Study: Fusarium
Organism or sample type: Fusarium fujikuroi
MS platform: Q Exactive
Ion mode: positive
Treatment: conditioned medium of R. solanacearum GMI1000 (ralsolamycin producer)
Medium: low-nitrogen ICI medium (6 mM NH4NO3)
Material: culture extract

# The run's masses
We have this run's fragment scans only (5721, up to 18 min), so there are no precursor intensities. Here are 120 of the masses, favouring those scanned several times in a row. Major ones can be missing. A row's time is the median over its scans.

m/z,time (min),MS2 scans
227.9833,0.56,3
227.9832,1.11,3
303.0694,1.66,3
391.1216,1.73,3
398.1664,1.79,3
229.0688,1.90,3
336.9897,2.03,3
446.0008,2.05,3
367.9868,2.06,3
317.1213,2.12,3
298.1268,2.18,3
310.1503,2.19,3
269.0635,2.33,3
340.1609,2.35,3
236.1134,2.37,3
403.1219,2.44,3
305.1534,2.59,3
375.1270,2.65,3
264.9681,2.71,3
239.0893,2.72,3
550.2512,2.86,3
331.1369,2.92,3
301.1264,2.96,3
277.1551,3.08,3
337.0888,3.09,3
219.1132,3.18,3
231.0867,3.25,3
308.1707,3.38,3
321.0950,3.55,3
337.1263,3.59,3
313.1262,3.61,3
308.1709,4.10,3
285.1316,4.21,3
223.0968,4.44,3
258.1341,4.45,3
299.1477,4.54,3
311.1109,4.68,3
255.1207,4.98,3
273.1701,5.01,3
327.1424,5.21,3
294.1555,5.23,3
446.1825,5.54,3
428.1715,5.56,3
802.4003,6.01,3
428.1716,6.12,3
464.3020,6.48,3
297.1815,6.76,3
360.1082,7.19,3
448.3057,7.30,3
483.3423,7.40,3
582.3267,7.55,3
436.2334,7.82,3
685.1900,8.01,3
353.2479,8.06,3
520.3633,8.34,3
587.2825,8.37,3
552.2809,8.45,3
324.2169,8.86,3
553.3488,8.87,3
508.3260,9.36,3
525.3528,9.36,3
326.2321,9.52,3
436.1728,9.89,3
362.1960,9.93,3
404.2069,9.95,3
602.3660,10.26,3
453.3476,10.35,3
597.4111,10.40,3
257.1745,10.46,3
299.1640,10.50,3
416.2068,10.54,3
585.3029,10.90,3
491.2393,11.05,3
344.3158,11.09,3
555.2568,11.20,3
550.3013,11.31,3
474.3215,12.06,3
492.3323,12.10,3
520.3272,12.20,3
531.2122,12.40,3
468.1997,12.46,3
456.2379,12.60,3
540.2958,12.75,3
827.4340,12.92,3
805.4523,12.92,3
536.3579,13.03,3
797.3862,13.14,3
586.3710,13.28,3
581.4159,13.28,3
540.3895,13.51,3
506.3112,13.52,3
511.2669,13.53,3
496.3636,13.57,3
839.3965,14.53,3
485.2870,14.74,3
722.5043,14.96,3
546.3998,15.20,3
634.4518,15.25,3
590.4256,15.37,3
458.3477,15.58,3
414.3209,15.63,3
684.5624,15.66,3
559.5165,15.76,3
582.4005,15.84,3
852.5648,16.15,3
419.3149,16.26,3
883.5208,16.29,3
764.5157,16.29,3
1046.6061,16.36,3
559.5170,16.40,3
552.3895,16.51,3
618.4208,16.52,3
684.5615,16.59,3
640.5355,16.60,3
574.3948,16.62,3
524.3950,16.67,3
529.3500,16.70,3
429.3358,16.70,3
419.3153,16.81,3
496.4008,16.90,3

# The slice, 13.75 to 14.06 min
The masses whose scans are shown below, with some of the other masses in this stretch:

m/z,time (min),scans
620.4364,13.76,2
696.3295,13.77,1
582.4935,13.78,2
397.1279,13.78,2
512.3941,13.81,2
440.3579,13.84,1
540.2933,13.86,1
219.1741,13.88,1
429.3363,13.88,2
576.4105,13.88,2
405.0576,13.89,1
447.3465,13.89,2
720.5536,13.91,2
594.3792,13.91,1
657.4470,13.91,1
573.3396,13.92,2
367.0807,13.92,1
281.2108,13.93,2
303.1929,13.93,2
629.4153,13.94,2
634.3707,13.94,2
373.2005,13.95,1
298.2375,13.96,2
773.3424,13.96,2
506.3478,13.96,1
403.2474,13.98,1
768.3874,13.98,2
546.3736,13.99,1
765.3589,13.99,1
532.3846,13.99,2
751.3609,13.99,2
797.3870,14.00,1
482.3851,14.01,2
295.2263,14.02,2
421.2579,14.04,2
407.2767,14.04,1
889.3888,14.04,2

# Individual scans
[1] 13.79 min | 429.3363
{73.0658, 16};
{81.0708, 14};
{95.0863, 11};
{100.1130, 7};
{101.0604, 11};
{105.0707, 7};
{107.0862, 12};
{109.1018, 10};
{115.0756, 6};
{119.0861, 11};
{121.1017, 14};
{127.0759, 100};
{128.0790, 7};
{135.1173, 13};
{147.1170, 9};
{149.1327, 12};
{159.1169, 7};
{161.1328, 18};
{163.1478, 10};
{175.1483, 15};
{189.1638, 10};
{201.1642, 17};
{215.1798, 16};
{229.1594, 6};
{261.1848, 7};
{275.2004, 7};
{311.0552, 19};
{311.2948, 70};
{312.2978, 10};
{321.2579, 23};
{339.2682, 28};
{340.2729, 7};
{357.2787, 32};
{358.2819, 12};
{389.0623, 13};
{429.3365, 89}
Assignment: The ion is C28H45O3+. Likely class: Steroids and steroid derivatives.
Peak assignments: m/z 73.0658 C4H9O+; m/z 81.0708 C6H9+; m/z 95.0863 C7H11+; m/z 101.0604 C5H9O2+; m/z 105.0707 C8H9+; m/z 107.0862 C8H11+; m/z 109.1018 C8H13+; m/z 115.0756 C6H11O2+; m/z 119.0861 C9H11+; m/z 121.1017 C9H13+; m/z 127.0759 C7H11O2+; m/z 135.1173 C10H15+; m/z 147.1170 C11H15+; m/z 149.1327 C11H17+; m/z 159.1169 C12H15+; m/z 161.1328 C12H17+; m/z 163.1478 C12H19+; m/z 175.1483 C13H19+; m/z 189.1638 C14H21+; m/z 201.1642 C15H21+; m/z 215.1798 C16H23+; m/z 229.1594 C16H21O+; m/z 261.1848 C17H25O2+; m/z 275.2004 C18H27O2+; m/z 311.2948 C20H39O2+; m/z 339.2682 C24H35O+ loss of C4H10O2; m/z 357.2787 C24H37O2+ loss of C4H8O; m/z 429.3365 C28H45O3+ precursor

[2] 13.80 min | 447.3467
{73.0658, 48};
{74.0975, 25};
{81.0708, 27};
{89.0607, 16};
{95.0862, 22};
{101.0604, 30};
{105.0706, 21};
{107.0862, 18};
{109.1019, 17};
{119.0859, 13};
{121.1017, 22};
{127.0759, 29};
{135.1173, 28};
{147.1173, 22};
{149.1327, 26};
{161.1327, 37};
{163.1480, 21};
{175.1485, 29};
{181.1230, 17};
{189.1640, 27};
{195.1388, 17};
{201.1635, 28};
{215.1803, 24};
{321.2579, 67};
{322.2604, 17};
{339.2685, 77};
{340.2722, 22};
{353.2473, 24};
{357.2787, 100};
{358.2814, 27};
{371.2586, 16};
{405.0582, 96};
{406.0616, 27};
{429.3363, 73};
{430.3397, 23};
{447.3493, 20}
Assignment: [M+H-H2O]+ of C28H48O5; probably CCC(O)COC(=O)CCC(C)C1CCC2C3CCC4CC(O)CCC4(C)C3CC(O)C12C or a near isomer.
Structure candidates for C28H48O5 [M+H-H2O]+, most likely first: CCC(O)COC(=O)CCC(C)C1CCC2C3CCC4CC(O)CCC4(C)C3CC(O)C12C, p=0.07; CCC(CO)OC(=O)CCC(C)C1CCC2C3CCC4CC(O)CCC4(C)C3CC(O)C12C, p=0.05; CC(O)C(C)OC(=O)CCC(C)C1CCC2C3CCC4CC(O)CCC4(C)C3CC(O)C12C, p=0.05; something else, p=0.83
Peak assignments: m/z 73.0658 C4H9O+; m/z 81.0708 C6H9+; m/z 95.0862 C7H11+; m/z 101.0604 C5H9O2+; m/z 105.0706 C8H9+; m/z 107.0862 C8H11+; m/z 109.1019 C8H13+; m/z 119.0859 C9H11+; m/z 121.1017 C9H13+; m/z 127.0759 C7H11O2+; m/z 135.1173 C10H15+; m/z 147.1173 C11H15+; m/z 149.1327 C11H17+; m/z 161.1327 C12H17+; m/z 163.1480 C12H19+; m/z 175.1485 C13H19+; m/z 181.1230 C11H17O2+; m/z 189.1640 C14H21+; m/z 195.1388 C12H19O2+; m/z 201.1635 C15H21+; m/z 215.1803 C16H23+; m/z 357.2787 C24H37O2+ loss of C4H10O2; m/z 429.3363 C28H45O3+ loss of H2O; m/z 447.3493 C28H47O4+ precursor

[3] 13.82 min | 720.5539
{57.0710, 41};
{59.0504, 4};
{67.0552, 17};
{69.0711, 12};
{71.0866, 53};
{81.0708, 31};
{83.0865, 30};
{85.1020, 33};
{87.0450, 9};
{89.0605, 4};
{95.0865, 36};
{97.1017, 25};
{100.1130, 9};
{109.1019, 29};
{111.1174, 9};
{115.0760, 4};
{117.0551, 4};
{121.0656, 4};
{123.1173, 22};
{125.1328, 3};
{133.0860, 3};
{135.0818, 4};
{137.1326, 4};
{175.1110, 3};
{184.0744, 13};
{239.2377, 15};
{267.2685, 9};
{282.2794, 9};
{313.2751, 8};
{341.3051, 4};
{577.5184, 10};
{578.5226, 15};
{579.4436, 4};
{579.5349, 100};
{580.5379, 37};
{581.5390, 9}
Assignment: The ion is C39H79NO8P+.
Peak assignments: m/z 57.0710 C4H9+; m/z 67.0552 C5H7+; m/z 69.0711 C5H9+; m/z 71.0866 C5H11+; m/z 81.0708 C6H9+; m/z 83.0865 C6H11+; m/z 85.1020 C6H13+; m/z 87.0450 C4H7O2+; m/z 95.0865 C7H11+; m/z 97.1017 C7H13+; m/z 100.1130 C6H14N+; m/z 109.1019 C8H13+; m/z 111.1174 C8H15+; m/z 115.0760 C6H11O2+; m/z 123.1173 C9H15+; m/z 137.1326 C10H17+; m/z 184.0744 C5H15NO4P+; m/z 239.2377 C16H31O+; m/z 267.2685 C18H35O+; m/z 282.2794 C18H36NO+; m/z 313.2751 C19H37O3+; m/z 341.3051 C21H41O3+; m/z 577.5184 C37H69O4+; m/z 579.5349 C37H71O4+

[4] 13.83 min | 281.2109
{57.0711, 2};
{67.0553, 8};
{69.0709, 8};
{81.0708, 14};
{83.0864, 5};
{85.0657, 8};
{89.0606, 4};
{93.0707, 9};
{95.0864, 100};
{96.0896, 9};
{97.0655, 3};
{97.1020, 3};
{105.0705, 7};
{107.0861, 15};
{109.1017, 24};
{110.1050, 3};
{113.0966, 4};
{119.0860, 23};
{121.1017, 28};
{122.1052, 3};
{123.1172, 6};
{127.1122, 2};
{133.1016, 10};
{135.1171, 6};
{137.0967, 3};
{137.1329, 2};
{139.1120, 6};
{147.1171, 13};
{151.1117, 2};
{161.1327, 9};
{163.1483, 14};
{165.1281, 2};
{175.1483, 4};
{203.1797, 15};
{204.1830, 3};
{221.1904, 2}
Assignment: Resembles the [M+H-H2O]+ spectrum of FA 18:2;O (m/z 279.2319); the precursor differs by +O -CH2. 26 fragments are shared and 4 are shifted. That gives C17H29O3+. The scaffold is a hypothesis.
Peak assignments: m/z 67.0553 C5H7+; m/z 69.0709 C5H9+; m/z 81.0708 C6H9+; m/z 83.0864 C6H11+; m/z 85.0657 C5H9O+; m/z 93.0707 C7H9+; m/z 95.0864 C7H11+; m/z 97.0655 C6H9O+; m/z 97.1020 C7H13+; m/z 105.0705 C8H9+; m/z 107.0861 C8H11+; m/z 109.1017 C8H13+; m/z 113.0966 C7H13O+; m/z 119.0860 C9H11+; m/z 121.1017 C9H13+; m/z 123.1172 C9H15+; m/z 133.1016 C10H13+; m/z 135.1171 C10H15+; m/z 137.0967 C9H13O+; m/z 137.1329 C10H17+; m/z 139.1120 C9H15O+; m/z 147.1171 C11H15+; m/z 151.1117 C10H15O+; m/z 161.1327 C12H17+; m/z 163.1483 C12H19+; m/z 165.1281 C11H17O+; m/z 175.1483 C13H19+

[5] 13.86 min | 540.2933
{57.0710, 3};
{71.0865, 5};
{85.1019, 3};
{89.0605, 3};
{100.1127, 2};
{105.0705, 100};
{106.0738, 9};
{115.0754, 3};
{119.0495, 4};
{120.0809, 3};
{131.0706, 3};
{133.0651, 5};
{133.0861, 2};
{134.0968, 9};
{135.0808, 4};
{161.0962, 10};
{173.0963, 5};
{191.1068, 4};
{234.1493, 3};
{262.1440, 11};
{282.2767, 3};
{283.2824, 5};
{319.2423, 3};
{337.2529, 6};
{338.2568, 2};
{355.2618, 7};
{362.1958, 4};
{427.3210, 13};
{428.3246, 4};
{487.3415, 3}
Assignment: By mass alone: 134.0968 C9H12N+, 105.0705 C8H9+. Candidate ion formulas, none certain: C29H43NNaO7+, score 0.20.

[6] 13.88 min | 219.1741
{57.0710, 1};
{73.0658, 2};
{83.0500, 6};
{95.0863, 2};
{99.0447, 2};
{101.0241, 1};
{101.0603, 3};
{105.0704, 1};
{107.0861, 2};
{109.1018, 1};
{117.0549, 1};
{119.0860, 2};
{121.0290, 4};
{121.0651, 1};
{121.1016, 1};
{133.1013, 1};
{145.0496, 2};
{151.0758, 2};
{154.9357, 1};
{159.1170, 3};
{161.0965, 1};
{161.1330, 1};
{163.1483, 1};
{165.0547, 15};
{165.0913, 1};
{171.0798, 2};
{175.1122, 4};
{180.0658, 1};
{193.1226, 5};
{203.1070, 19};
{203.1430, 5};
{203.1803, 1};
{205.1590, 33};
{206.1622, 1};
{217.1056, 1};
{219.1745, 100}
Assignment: The ion is C15H23O+.
Structure candidates for C15H24O2 [M+H-H2O]+, most likely first: 2,6-di-tert-butyl-4-methoxyphenol, COc1cc(C(C)(C)C)c(O)c(C(C)(C)C)c1, p=0.12; 3,5-Di-tert-butyl-4-hydroxybenzyl alcohol, CC(C)(C)c1cc(CO)cc(C(C)(C)C)c1O, p=0.10; something else, p=0.78
Peak assignments: m/z 73.0658 C4H9O+; m/z 83.0500 C5H7O+; m/z 95.0863 C7H11+; m/z 105.0704 C8H9+; m/z 107.0861 C8H11+; m/z 119.0860 C9H11+; m/z 121.1016 C9H13+ loss of C6H10O; m/z 159.1170 C12H15+ loss of C3H8O; m/z 175.1122 C12H15O+ loss of C3H8; m/z 203.1430 C14H19O+ loss of CH4; m/z 205.1590 C14H21O+ loss of CH2; m/z 219.1745 C15H23O+ precursor

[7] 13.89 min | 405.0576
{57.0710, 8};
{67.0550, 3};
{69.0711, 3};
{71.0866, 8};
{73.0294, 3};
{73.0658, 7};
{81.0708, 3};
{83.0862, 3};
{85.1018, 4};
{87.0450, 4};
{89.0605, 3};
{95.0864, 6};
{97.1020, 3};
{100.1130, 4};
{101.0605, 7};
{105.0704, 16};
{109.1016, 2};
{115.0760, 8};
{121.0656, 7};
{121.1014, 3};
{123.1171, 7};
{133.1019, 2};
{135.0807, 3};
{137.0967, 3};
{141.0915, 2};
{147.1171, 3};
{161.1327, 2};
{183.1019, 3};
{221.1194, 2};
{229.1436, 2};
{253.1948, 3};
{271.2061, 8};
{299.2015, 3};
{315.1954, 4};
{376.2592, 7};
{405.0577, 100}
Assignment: Best ion formula, uncertain: C20H14NaO8+. Another ion of the same compound would help confirm this.

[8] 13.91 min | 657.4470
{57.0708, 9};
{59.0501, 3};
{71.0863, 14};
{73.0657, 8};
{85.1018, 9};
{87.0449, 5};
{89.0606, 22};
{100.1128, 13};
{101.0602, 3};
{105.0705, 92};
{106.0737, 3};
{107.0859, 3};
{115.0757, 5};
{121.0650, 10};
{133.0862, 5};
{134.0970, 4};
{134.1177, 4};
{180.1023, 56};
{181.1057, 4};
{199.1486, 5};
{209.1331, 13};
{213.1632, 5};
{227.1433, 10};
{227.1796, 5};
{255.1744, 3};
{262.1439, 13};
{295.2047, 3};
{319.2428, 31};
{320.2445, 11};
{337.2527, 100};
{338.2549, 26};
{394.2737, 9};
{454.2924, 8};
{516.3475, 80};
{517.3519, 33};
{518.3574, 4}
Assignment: Best ion formula, uncertain: C38H61N2O7+.
Structure candidates for C38H60N2O7 [M+H]+, most likely first: CC(CCC(=O)N(CC(O)COc1ccc(CC(N)=O)cc1)C(C)C)C1CCC2C3C(O)CC4CC(O)CCC4(C)C3CC(O)C12C, p=0.14; something else, p=0.86
Peak assignments: m/z 57.0708 C4H9+; m/z 71.0863 C5H11+; m/z 73.0657 C4H9O+; m/z 85.1018 C6H13+; m/z 87.0449 C4H7O2+; m/z 100.1128 C6H14N+; m/z 105.0705 C8H9+; m/z 115.0757 C6H11O2+; m/z 121.0650 C8H9O+; m/z 180.1023 C10H14NO2+; m/z 199.1486 C15H19+; m/z 209.1331 C16H17+; m/z 227.1433 C16H19O+; m/z 227.1796 C17H23+; m/z 262.1439 C15H20NO3+; m/z 319.2428 C24H31+; m/z 337.2527 C24H33O+; m/z 394.2737 C26H36NO2+; m/z 516.3475 C31H48O6+•

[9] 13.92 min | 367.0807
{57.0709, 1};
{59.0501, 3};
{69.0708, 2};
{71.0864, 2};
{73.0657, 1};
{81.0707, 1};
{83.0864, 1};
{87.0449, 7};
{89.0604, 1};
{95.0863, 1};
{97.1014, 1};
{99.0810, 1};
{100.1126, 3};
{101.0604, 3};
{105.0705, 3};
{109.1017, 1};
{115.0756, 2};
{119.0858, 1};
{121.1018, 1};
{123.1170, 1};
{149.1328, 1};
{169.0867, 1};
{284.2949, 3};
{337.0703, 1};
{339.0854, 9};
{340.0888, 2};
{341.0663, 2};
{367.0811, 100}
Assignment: Best ion formula, uncertain: C20H15O7+.

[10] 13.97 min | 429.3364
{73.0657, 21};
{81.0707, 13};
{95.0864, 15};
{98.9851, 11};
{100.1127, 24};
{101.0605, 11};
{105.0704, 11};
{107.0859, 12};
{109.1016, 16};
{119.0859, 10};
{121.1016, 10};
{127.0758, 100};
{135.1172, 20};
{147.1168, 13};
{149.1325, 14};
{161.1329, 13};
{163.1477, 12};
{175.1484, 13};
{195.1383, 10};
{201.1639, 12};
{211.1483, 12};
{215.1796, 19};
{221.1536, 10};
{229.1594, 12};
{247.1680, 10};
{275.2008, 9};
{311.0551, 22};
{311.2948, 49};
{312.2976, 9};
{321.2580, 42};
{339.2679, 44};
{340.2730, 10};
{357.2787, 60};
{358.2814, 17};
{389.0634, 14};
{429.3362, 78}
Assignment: The ion is C28H45O3+. Likely class: Steroids and steroid derivatives.
Peak assignments: m/z 73.0657 C4H9O+; m/z 81.0707 C6H9+; m/z 95.0864 C7H11+; m/z 101.0605 C5H9O2+; m/z 105.0704 C8H9+; m/z 107.0859 C8H11+; m/z 109.1016 C8H13+; m/z 119.0859 C9H11+; m/z 121.1016 C9H13+; m/z 127.0758 C7H11O2+; m/z 135.1172 C10H15+; m/z 147.1168 C11H15+; m/z 149.1325 C11H17+; m/z 161.1329 C12H17+; m/z 163.1477 C12H19+; m/z 175.1484 C13H19+; m/z 195.1383 C12H19O2+; m/z 201.1639 C15H21+; m/z 211.1483 C16H19+; m/z 215.1796 C16H23+; m/z 221.1536 C14H21O2+; m/z 229.1594 C16H21O+; m/z 275.2008 C18H27O2+; m/z 311.2948 C20H39O2+; m/z 339.2679 C24H35O+ loss of C4H10O2; m/z 357.2787 C24H37O2+ loss of C4H8O; m/z 429.3362 C28H45O3+ precursor

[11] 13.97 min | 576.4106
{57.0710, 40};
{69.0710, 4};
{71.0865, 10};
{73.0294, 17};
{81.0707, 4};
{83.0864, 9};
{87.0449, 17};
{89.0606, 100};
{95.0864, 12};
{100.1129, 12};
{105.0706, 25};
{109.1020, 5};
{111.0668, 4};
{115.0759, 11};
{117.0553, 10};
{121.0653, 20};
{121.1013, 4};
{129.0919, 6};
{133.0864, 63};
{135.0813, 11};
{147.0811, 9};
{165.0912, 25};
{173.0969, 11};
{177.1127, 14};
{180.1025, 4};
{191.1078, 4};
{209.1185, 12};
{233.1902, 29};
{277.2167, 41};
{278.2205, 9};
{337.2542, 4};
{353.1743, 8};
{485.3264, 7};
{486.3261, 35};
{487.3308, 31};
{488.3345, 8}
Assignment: The ion is C30H58NO9+.
Peak assignments: m/z 57.0710 C4H9+; m/z 69.0710 C5H9+; m/z 71.0865 C5H11+; m/z 73.0294 C3H5O2+; m/z 83.0864 C6H11+; m/z 87.0449 C4H7O2+; m/z 89.0606 C4H9O2+; m/z 95.0864 C7H11+; m/z 105.0706 C8H9+; m/z 109.1020 C8H13+; m/z 115.0759 C6H11O2+; m/z 117.0553 C5H9O3+; m/z 121.0653 C8H9O+; m/z 129.0919 C7H13O2+; m/z 133.0864 C6H13O3+; m/z 135.0813 C9H11O+; m/z 147.0811 C10H11O+; m/z 165.0912 C10H13O2+; m/z 173.0969 C12H13O+; m/z 177.1127 C8H17O4+; m/z 180.1025 C10H14NO2+; m/z 209.1185 C12H17O3+; m/z 233.1902 C16H25O+; m/z 277.2167 C18H29O2+

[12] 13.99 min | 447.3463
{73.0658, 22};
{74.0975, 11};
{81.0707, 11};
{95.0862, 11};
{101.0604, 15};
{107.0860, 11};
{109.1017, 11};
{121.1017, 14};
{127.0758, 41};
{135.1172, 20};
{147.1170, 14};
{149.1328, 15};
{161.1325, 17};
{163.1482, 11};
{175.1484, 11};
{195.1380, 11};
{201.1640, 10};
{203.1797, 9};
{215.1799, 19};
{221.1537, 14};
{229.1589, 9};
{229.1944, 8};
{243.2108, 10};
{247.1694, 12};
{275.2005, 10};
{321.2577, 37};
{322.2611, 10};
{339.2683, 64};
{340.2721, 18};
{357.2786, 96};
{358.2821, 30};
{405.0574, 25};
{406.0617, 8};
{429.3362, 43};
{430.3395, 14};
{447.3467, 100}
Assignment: The ion is C28H47O4+. Likely class: Steroids and steroid derivatives.
Peak assignments: m/z 73.0658 C4H9O+; m/z 81.0707 C6H9+; m/z 95.0862 C7H11+; m/z 101.0604 C5H9O2+; m/z 107.0860 C8H11+; m/z 109.1017 C8H13+; m/z 121.1017 C9H13+; m/z 127.0758 C7H11O2+; m/z 135.1172 C10H15+; m/z 147.1170 C11H15+; m/z 149.1328 C11H17+; m/z 161.1325 C12H17+; m/z 163.1482 C12H19+; m/z 175.1484 C13H19+; m/z 195.1380 C12H19O2+; m/z 201.1640 C15H21+; m/z 203.1797 C15H23+; m/z 215.1799 C16H23+; m/z 221.1537 C14H21O2+; m/z 229.1589 C16H21O+; m/z 243.2108 C18H27+; m/z 247.1694 C16H23O2+; m/z 275.2005 C18H27O2+; m/z 357.2786 C24H37O2+ loss of C4H10O2; m/z 429.3362 C28H45O3+ loss of H2O; m/z 447.3467 C28H47O4+ precursor

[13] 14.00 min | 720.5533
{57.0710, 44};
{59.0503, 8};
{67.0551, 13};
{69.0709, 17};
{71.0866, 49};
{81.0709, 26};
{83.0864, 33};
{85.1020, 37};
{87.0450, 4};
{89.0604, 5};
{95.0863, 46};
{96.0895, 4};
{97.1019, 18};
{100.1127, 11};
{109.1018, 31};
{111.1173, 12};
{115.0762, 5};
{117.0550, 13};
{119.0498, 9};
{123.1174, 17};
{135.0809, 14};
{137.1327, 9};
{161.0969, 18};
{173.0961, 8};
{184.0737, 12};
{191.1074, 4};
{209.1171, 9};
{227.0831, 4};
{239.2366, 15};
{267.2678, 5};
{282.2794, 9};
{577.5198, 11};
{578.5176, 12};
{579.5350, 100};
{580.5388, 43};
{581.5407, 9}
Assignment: The ion is C39H79NO8P+. Likely class: Glycerophospholipids.
Peak assignments: m/z 57.0710 C4H9+; m/z 59.0503 C3H7O+; m/z 67.0551 C5H7+; m/z 69.0709 C5H9+; m/z 71.0866 C5H11+; m/z 81.0709 C6H9+; m/z 83.0864 C6H11+; m/z 85.1020 C6H13+; m/z 87.0450 C4H7O2+; m/z 95.0863 C7H11+; m/z 97.1019 C7H13+; m/z 100.1127 C6H14N+; m/z 109.1018 C8H13+; m/z 111.1173 C8H15+; m/z 115.0762 C6H11O2+; m/z 117.0550 C5H9O3+; m/z 119.0498 C8H7O+; m/z 123.1174 C9H15+; m/z 135.0809 C9H11O+; m/z 137.1327 C10H17+; m/z 161.0969 C11H13O+; m/z 173.0961 C12H13O+; m/z 184.0737 C5H15NO4P+; m/z 209.1171 C12H17O3+; m/z 227.0831 C11H16O3P+; m/z 239.2366 C16H31O+; m/z 267.2678 C18H35O+; m/z 282.2794 C18H36NO+; m/z 577.5198 C37H69O4+; m/z 578.5176 C36H68NO4+; m/z 579.5350 C37H71O4+

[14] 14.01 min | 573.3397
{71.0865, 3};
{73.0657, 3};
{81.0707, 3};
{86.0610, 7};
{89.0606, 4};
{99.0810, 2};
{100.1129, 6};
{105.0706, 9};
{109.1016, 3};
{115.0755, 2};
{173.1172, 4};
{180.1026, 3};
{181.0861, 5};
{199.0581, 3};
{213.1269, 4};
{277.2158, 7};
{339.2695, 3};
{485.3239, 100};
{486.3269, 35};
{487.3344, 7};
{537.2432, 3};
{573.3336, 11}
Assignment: Ion C31H50NaO8+, likely [M+Na]+ of C31H50O8; structure open. Another ion of the same compound would help confirm this.
Peak assignments: m/z 105.0706 C8H9+; m/z 173.1172 C9H17O3+; m/z 181.0861 C10H13O3+; m/z 213.1269 C15H17O+; m/z 485.3239 C28H46NaO5+ loss of C3H4O3

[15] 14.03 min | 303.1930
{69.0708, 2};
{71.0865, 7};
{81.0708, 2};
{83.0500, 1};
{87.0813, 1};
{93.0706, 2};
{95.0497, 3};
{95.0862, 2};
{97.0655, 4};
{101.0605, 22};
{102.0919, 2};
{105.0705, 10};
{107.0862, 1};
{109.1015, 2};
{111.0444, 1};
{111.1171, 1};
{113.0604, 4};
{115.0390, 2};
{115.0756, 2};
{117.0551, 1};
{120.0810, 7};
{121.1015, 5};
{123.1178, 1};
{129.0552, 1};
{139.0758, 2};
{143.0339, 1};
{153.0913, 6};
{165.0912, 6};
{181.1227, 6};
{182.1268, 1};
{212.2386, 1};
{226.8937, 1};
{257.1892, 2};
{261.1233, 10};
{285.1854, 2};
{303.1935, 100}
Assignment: By mass alone: 129.0552 C6H9O3+, 123.1178 C9H15+, 121.1015 C9H13+, 117.0551 C5H9O3+, 115.0756 C6H11O2+, 115.0390 C5H7O3+, 113.0604 C6H9O2+, 111.1171 C8H15+, 111.0444 C6H7O2+, 109.1015 C8H13+, 107.0862 C8H11+, 105.0705 C8H9+, 102.0919 C5H12NO+, 101.0605 C5H9O2+, 97.0655 C6H9O+, 95.0862 C7H11+, 95.0497 C6H7O+, 93.0706 C7H9+, 87.0813 C5H11O+, 83.0500 C5H7O+, 81.0708 C6H9+, 69.0708 C5H9+.

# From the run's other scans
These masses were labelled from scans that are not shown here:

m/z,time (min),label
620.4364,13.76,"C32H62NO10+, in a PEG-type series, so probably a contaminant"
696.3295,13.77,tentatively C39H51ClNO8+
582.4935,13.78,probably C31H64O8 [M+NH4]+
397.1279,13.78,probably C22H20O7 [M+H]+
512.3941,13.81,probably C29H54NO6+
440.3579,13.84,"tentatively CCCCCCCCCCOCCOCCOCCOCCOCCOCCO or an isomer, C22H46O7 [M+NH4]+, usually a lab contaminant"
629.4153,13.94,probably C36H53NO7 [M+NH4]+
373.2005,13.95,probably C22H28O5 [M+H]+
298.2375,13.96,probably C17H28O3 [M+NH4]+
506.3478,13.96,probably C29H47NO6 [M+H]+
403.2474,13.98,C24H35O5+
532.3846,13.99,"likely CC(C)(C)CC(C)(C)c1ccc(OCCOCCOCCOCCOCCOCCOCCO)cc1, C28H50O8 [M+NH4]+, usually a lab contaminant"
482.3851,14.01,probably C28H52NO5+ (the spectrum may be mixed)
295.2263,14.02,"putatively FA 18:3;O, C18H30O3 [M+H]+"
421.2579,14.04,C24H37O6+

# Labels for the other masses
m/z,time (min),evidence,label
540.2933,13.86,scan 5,unknown
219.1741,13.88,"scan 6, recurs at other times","C15H23O+ (perhaps background, or a peak's tail)"
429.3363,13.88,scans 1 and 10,C28H45O3+
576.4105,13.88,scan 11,"C30H58NO9+, in a PEG-type series, so probably a contaminant"
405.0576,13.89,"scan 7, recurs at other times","tentatively C20H14NaO8+ (perhaps background, or a peak's tail)"
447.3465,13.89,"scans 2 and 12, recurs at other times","likely CCC(O)COC(=O)CCC(C)C1CCC2C3CCC4CC(O)CCC4(C)C3CC(O)C12C or an isomer, C28H48O5 [M+H-H2O]+ (perhaps background, or a peak's tail)"
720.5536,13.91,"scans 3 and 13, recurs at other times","C39H79NO8P+ (perhaps background, or a peak's tail)"
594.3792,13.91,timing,probably [M+H-H2O]+ of the molecule that gives 629.4153 (C36H53NO7)
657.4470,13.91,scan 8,tentatively C38H61N2O7+
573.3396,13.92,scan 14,probably C31H50O8 [M+Na]+
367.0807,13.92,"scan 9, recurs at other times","tentatively C20H15O7+ (perhaps background, or a peak's tail)"
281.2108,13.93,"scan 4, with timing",probably [M+H]+ of the molecule that gives 298.2375 (C17H28O3)
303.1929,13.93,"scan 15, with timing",probably [M+Na]+ of the molecule that gives 298.2375 (C17H28O3)
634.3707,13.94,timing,probably [M+Na]+ of the molecule that gives 629.4153 (C36H53NO7)
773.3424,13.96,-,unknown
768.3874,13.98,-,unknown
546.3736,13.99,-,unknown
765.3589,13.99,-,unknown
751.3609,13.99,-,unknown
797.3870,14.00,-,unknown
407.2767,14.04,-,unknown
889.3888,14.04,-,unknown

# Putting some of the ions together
- At 13.94 min, 3 masses probably come from one molecule, C36H53NO7: 629.4153 [M+NH4]+, 634.3707 [M+Na]+ and 594.3792 [M+H-H2O]+.
- At 13.96 min, 3 masses probably come from one molecule, C17H28O3: 298.2375 [M+NH4]+, 281.2108 [M+H]+ and 303.1929 [M+Na]+.